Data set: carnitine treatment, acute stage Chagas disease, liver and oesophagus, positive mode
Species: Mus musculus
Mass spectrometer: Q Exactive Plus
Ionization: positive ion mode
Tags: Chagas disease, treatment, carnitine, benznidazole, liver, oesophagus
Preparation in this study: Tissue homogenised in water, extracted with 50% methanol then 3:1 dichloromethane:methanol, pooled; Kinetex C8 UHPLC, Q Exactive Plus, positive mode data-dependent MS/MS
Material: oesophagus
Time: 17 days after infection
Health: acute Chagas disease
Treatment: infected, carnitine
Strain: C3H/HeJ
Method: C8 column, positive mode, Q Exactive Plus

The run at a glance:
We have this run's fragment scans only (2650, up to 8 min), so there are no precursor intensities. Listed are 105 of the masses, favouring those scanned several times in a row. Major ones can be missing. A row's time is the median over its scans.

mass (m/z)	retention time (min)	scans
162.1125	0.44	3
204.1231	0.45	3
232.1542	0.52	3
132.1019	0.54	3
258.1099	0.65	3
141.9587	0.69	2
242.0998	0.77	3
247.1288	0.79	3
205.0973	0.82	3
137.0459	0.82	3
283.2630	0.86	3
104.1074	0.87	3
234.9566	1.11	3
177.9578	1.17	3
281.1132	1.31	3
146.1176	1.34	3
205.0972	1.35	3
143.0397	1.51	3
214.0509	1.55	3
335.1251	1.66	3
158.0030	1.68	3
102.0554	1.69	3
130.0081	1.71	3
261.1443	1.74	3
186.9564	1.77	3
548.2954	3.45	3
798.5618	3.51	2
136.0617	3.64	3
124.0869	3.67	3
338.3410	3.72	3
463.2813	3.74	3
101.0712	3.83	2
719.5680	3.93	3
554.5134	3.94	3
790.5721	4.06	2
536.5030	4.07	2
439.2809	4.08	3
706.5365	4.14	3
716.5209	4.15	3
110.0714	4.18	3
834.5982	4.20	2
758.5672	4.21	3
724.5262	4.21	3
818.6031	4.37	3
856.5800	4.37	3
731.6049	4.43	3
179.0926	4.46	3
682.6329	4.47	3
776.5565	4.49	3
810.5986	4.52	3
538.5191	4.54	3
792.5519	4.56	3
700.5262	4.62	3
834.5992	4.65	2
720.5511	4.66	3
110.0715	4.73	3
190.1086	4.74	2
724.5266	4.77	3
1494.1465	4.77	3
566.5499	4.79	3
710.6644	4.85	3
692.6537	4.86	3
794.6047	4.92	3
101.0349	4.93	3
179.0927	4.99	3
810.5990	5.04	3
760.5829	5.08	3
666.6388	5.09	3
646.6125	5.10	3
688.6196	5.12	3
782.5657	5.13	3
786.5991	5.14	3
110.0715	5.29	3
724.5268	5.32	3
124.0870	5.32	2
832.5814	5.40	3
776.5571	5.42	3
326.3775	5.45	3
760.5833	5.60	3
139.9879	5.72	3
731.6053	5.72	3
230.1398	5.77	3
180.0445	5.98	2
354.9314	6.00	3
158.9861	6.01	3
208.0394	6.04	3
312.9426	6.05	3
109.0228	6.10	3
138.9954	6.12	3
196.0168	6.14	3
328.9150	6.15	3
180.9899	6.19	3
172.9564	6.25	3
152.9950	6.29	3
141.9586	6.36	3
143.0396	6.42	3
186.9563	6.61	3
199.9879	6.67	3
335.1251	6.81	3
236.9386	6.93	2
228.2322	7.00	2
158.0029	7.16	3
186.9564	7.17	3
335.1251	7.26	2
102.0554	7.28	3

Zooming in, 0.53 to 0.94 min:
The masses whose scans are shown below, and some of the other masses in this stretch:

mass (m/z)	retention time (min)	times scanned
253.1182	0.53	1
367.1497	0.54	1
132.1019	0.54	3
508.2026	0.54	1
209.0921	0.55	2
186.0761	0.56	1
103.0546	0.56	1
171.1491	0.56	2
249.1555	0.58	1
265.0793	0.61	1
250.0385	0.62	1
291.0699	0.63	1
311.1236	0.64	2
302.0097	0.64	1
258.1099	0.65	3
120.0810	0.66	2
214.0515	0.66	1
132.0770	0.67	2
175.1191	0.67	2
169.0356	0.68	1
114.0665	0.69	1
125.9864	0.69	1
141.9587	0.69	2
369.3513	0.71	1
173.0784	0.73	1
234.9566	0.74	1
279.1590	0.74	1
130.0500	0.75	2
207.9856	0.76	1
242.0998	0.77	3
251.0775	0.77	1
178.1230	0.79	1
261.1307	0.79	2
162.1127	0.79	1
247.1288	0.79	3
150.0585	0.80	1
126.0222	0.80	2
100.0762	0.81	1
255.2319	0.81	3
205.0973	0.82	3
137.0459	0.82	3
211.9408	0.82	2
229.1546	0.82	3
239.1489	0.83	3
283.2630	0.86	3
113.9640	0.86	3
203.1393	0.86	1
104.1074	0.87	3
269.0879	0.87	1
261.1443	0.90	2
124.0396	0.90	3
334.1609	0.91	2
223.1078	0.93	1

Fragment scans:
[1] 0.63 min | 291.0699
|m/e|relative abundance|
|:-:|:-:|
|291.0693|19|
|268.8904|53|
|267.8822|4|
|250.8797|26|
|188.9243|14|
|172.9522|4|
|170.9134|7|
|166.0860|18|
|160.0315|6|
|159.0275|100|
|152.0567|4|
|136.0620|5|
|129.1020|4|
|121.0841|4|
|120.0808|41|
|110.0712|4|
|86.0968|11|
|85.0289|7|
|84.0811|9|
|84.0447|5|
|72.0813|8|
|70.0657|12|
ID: Tentatively Inosine, O=c1nc[nH]c2c1ncn2C1OC(CO)C(O)C1O or a related isomer (C10H12N4O5, [M+Na]+).
Peak assignments: 291.0693 C10H12N4NaO5+ precursor | 166.0860 C9H12NO2+ | 159.0275 C5H4N4NaO+ | 120.0808 C8H10N+ | 85.0289 C4H5O2+ | 84.0811 C5H10N+ | 84.0447 C4H6NO+ | 72.0813 C4H10N+ | 70.0657 C4H8N+
Possible structures for C10H12N4O5 [M+Na]+ (probability): Inosine, O=c1nc[nH]c2c1ncn2C1OC(CO)C(O)C1O (0.35) | O=C1N=CN=C2C1C=NN2C1OC(CO)C(O)C1O (0.04) | 2-(hydroxymethyl)-5-(7H-purin-6-yloxy)oxolane-3,4-diol, OCC1OC(Oc2ncnc3nc[nH]c23)C(O)C1O (0.03) | not listed (0.58)

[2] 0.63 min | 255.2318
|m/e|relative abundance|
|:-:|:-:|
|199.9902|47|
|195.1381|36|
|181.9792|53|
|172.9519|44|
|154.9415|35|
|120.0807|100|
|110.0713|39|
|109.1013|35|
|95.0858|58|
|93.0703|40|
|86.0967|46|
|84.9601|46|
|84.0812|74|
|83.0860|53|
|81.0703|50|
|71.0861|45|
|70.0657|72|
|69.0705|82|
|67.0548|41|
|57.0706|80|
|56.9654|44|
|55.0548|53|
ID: Small ions: 109.1013 C8H13+, 95.0858 C7H11+, 83.0860 C6H11+, 81.0703 C6H9+, 71.0861 C5H11+, 69.0705 C5H9+, 67.0548 C5H7+, 57.0706 C4H9+, 55.0548 C4H7+. No confident formula. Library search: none.

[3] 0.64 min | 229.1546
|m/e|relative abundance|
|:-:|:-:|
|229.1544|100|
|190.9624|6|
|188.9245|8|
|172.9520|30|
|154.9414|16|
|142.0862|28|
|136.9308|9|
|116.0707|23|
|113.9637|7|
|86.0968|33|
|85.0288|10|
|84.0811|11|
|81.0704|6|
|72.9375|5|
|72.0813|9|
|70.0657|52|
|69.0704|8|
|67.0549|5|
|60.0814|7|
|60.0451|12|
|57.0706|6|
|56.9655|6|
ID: C11H21N2O3+; most likely C11H20N2O3 as [M+H]+. No structure assigned. A better scan would help confirm this.
Peak assignments: 229.1544 C11H21N2O3+ precursor | 142.0862 C7H12NO2+ (loss of C4H9NO) | 116.0707 C5H10NO2+ | 86.0968 C5H12N+ | 85.0288 C4H5O2+ | 84.0811 C5H10N+ | 81.0704 C6H9+ | 72.0813 C4H10N+ | 70.0657 C4H8N+ | 69.0704 C5H9+ | 67.0549 C5H7+ | 60.0814 C3H10N+ | 60.0451 C2H6NO+ | 57.0706 C4H9+
Possible structures (probability): isoproterenol, CC(C)NCC(O)c1ccc(O)c(O)c1 as [M+NH4]+ (0.14) | Tmap, CC(C(=O)N1CCCC1C(=O)[O-])[N+](C)(C)C as [M]+ (0.04) | Leucylproline, CC(C)CC(N)C(=O)N1CCCC1C(=O)O as [M+H]+ (0.04) | not listed (0.78)

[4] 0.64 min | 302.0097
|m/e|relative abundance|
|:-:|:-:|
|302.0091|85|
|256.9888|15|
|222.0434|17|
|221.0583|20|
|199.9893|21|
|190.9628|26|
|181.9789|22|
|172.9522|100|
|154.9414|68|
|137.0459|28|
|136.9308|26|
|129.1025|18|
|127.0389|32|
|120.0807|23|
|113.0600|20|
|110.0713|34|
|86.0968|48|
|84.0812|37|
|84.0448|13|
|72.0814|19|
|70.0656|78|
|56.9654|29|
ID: Best formula C8H10Cl2FN3O4 as [M+H]+; not identified further.
Peak assignments: 302.0091 C8H11Cl2FN3O4+ precursor | 256.9888 C7H8Cl2FN2O3+ (loss of CH3NO) | 222.0434 C7H10ClFN3O2+ (loss of CHClO2) | 190.9628 C2H5Cl2N2O4+ | 172.9522 C2H3Cl2N2O3+ | 154.9414 C2HCl2N2O2+ | 127.0389 C6H7O3+ | 120.0807 C8H10N+ | 113.0600 C6H9O2+ | 110.0713 C5H8N3+ | 84.0812 C5H10N+ | 84.0448 C4H6NO+ | 72.0814 C4H10N+ | 70.0656 C4H8N+

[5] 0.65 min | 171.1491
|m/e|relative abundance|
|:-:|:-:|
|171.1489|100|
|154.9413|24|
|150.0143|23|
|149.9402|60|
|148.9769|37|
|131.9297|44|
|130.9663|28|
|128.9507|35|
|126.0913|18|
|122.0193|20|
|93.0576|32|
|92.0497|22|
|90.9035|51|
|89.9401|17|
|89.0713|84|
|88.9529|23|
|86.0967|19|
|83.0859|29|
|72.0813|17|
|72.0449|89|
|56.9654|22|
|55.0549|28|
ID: Tentative composition C9H19N2O+.

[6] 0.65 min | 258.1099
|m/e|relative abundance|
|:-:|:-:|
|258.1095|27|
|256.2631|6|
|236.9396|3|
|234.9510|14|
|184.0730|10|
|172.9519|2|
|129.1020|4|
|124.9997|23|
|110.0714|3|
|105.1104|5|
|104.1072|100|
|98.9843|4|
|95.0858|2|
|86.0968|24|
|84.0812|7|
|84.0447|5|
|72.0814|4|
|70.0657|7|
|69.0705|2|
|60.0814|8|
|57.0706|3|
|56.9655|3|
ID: C10H21KNO4+ fits the precursor's mass; [M+K]+ of C10H21NO4. Structure not assigned.
Peak assignments: 258.1095 C10H21KNO4+ precursor | 124.9997 C4H6KO2+ | 104.1072 C5H14NO+ | 86.0968 C5H12N+ | 84.0812 C5H10N+ | 84.0447 C4H6NO+ | 70.0657 C4H8N+ | 60.0814 C3H10N+

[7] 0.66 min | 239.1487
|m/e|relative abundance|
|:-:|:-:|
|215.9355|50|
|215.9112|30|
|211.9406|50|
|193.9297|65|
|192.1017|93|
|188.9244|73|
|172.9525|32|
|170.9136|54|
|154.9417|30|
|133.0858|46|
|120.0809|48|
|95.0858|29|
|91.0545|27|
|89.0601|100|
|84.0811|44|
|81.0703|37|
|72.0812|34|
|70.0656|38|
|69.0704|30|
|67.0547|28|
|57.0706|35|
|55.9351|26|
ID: Small ions: 120.0809 C8H10N+, 89.0601 C4H9O2+, 84.0811 C5H10N+, 81.0703 C6H9+, 72.0812 C4H10N+, 70.0656 C4H8N+, 69.0704 C5H9+, 67.0547 C5H7+, 57.0706 C4H9+. Commonly read as 120.0809 (phenylalanine immonium), 89.0601 (polyethylene glycol unit), 84.0811 (lysine or pipecolate immonium), though other structures fit. No confident formula. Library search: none.

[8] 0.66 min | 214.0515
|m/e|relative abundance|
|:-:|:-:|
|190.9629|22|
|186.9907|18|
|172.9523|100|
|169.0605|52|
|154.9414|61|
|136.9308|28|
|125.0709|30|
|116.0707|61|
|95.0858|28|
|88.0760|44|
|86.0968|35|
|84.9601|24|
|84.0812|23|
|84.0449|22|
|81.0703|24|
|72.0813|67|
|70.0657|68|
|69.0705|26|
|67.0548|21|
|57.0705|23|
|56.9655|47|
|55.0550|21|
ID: Small ions: 116.0707 C5H10NO2+. No confident formula. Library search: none.

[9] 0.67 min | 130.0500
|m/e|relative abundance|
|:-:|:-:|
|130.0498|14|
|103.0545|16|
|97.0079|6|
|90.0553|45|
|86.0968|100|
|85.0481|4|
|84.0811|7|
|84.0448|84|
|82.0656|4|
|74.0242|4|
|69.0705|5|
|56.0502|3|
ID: Ion formula C5H8NO3+; adduct and structure open. Class: Carboxylic acids and derivatives.
Peak assignments: 130.0498 C5H8NO3+ precursor | 84.0448 C4H6NO+ (loss of CH2O2) | 74.0242 C2H4NO2+ (loss of C3H4O)

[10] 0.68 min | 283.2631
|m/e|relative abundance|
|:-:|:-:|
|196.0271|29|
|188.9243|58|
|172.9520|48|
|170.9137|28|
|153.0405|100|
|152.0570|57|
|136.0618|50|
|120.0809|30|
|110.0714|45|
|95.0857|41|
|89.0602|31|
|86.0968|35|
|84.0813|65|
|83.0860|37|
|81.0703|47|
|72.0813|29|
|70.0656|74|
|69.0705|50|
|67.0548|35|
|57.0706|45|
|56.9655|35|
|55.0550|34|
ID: Small ions: 95.0857 C7H11+, 89.0602 C4H9O2+, 83.0860 C6H11+, 81.0703 C6H9+, 72.0813 C4H10N+, 70.0656 C4H8N+, 69.0705 C5H9+, 67.0548 C5H7+, 57.0706 C4H9+, 55.0550 C4H7+. Commonly read as 89.0602 (polyethylene glycol unit), 70.0656 (proline immonium), though other structures fit. No confident formula. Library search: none.

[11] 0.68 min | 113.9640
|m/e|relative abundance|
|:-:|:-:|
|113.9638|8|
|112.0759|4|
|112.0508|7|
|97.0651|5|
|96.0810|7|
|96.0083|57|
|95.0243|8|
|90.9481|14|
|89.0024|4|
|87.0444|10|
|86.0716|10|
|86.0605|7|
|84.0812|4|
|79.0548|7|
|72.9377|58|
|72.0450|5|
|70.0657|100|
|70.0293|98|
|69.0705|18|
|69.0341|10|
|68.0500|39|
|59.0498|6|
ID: Likely iron adduct ion: FeC2H4NO+. A better scan would help confirm this.

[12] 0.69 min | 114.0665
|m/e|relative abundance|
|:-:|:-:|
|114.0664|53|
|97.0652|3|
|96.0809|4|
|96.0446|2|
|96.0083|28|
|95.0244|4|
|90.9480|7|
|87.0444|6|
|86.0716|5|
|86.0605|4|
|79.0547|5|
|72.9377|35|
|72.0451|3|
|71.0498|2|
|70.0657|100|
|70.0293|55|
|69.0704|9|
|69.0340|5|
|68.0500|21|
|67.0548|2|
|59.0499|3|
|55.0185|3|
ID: Tentative composition C4H8N3O+.

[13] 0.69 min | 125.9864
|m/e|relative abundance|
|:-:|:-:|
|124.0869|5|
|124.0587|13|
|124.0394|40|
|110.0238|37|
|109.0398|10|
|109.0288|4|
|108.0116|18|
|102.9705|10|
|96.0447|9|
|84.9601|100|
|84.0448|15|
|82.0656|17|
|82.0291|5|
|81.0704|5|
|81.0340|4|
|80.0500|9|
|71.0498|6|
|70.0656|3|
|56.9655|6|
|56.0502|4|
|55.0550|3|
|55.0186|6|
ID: No confident formula. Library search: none.

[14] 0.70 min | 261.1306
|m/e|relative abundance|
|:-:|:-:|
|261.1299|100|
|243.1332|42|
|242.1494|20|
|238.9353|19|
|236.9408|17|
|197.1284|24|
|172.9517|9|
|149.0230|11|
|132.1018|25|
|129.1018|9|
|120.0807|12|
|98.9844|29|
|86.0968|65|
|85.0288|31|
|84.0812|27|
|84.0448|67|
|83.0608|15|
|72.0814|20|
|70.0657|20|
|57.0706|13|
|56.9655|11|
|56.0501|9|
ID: Small ions: 120.0807 C8H10N+, 86.0968 C5H12N+, 84.0812 C5H10N+, 84.0448 C4H6NO+, 83.0608 C4H7N2+, 57.0706 C4H9+, 56.0501 C3H6N+. Commonly read as 120.0807 (phenylalanine immonium), 86.0968 (leucine or isoleucine immonium), 84.0812 (lysine or pipecolate immonium), though other structures fit. No confident formula. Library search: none.

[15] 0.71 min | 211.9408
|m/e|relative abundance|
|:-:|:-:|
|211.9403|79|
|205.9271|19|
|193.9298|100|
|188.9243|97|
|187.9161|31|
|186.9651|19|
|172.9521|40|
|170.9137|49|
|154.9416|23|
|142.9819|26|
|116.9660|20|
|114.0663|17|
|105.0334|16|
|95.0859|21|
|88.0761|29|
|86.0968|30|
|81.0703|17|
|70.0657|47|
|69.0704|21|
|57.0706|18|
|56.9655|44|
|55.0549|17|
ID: Mass differences fit H2O to 193.9298. No confident formula. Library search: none.

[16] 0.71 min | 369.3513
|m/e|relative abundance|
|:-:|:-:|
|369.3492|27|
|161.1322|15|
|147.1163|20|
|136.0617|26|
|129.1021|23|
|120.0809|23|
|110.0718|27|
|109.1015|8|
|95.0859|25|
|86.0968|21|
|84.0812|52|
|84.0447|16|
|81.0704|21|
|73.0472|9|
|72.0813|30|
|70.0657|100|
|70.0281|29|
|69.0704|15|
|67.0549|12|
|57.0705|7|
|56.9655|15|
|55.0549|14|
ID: Small ions: 161.1322 C12H17+, 147.1163 C11H15+, 120.0809 C8H10N+, 109.1015 C8H13+, 95.0859 C7H11+, 86.0968 C5H12N+, 84.0812 C5H10N+, 84.0447 C4H6NO+, 81.0704 C6H9+, 72.0813 C4H10N+, 70.0657 C4H8N+, 70.0281 C3H4NO+, 69.0704 C5H9+, 67.0549 C5H7+, 57.0705 C4H9+, 55.0549 C4H7+. Commonly read as 120.0809 (phenylalanine immonium), 86.0968 (leucine or isoleucine immonium), 84.0812 (lysine or pipecolate immonium), though other structures fit. No confident formula. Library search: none.

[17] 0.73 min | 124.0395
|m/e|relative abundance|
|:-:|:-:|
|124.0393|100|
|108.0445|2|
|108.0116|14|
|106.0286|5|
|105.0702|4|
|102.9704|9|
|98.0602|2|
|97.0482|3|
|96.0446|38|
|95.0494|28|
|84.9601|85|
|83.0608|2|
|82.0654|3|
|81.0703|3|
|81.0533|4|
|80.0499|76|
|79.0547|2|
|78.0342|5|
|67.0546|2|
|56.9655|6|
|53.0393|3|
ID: Tentatively nicotinic acid, O=C(O)c1cccnc1 (C6H5NO2, [M+H]+).

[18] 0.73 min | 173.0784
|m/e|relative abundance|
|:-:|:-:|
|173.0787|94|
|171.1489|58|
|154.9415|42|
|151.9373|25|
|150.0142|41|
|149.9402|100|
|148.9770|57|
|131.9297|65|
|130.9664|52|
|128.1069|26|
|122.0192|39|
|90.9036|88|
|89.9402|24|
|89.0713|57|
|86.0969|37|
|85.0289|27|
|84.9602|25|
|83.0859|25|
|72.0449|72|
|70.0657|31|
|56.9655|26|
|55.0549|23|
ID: Small ions: 70.0657 C4H8N+. Commonly read as 70.0657 (proline immonium), though other structures fit. No confident formula. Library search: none.

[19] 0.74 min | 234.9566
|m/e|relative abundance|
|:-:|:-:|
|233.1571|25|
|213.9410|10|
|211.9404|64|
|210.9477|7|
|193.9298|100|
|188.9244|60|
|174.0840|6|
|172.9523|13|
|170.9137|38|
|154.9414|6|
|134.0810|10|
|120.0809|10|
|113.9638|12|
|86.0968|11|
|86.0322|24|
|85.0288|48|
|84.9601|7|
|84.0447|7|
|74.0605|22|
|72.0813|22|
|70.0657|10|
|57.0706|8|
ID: Reads as inorganic or metal-containing ion. A better scan would help confirm this.

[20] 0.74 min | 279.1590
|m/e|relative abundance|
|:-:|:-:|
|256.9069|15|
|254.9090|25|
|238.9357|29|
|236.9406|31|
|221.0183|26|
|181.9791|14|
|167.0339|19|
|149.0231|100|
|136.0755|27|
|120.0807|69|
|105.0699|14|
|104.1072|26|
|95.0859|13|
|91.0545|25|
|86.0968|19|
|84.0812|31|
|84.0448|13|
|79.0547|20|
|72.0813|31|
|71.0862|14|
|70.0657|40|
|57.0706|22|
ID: Small ions: 120.0807 C8H10N+, 105.0699 C8H9+, 104.1072 C5H14NO+, 95.0859 C7H11+, 91.0545 C7H7+, 86.0968 C5H12N+, 84.0812 C5H10N+, 84.0448 C4H6NO+, 79.0547 C6H7+, 72.0813 C4H10N+, 71.0862 C5H11+, 70.0657 C4H8N+, 57.0706 C4H9+. Commonly read as 120.0807 (phenylalanine immonium), 104.1072 (choline), 91.0545 (benzyl or tropylium), though other structures fit. No confident formula. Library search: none.

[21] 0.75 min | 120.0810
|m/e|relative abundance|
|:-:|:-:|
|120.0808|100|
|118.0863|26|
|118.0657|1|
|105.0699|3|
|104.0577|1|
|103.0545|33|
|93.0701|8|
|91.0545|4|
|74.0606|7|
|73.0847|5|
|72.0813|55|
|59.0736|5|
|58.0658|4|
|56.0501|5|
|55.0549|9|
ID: Ion formula C8H10N+; adduct and structure open.

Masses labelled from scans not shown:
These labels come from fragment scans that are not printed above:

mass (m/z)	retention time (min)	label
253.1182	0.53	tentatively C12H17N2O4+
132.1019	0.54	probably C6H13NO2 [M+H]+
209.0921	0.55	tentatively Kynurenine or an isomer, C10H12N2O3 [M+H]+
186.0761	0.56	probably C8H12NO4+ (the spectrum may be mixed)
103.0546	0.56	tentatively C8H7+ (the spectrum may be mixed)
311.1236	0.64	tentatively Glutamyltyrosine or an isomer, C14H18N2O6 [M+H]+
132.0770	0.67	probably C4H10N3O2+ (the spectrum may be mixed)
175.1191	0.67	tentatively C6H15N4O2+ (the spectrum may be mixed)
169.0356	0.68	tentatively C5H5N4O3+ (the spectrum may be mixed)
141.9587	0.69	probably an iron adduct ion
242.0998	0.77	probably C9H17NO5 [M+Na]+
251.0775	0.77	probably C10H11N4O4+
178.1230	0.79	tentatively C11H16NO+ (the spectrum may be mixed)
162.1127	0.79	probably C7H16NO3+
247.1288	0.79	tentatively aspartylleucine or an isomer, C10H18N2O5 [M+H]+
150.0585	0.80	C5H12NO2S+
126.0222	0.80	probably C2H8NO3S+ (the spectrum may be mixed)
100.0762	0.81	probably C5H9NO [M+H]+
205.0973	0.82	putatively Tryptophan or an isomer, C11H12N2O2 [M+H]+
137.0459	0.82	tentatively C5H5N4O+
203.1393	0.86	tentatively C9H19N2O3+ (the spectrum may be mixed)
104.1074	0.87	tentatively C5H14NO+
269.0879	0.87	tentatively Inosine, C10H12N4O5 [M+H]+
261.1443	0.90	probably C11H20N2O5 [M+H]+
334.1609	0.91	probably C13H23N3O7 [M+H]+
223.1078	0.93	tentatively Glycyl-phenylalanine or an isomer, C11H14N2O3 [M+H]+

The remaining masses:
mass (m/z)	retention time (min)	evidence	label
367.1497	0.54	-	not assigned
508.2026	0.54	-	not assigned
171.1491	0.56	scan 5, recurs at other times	tentatively C9H19N2O+ (perhaps background, or a peak's tail)
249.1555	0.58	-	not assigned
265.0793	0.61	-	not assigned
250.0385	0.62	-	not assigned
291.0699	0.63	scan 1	tentatively Inosine or an isomer, C10H12N4O5 [M+Na]+
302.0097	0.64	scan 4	probably C8H10Cl2FN3O4 [M+H]+
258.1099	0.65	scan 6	probably C10H21NO4 [M+K]+
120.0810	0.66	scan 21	probably C8H10N+
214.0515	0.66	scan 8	not assigned
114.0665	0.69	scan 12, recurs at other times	tentatively C4H8N3O+ (perhaps background, or a peak's tail)
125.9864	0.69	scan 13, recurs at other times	not assigned (perhaps background, or a peak's tail)
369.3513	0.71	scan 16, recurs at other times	not assigned (perhaps background, or a peak's tail)
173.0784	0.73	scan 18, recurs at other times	not assigned (perhaps background, or a peak's tail)
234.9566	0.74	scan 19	probably an inorganic or metal-containing ion
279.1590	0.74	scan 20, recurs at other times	not assigned (perhaps background, or a peak's tail)
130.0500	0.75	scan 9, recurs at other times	C5H8NO3+ (perhaps background, or a peak's tail)
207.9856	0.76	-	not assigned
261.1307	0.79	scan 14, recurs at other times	not assigned (perhaps background, or a peak's tail)
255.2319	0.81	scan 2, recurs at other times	not assigned (perhaps background, or a peak's tail)
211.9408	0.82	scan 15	not assigned
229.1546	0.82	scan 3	probably C11H20N2O3 [M+H]+
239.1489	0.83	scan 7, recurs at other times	not assigned (perhaps background, or a peak's tail)
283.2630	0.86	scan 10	not assigned
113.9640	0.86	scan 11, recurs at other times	probably an iron adduct ion (perhaps background, or a peak's tail)
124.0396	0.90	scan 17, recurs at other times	tentatively nicotinic acid, C6H5NO2 [M+H]+ (perhaps background, or a peak's tail)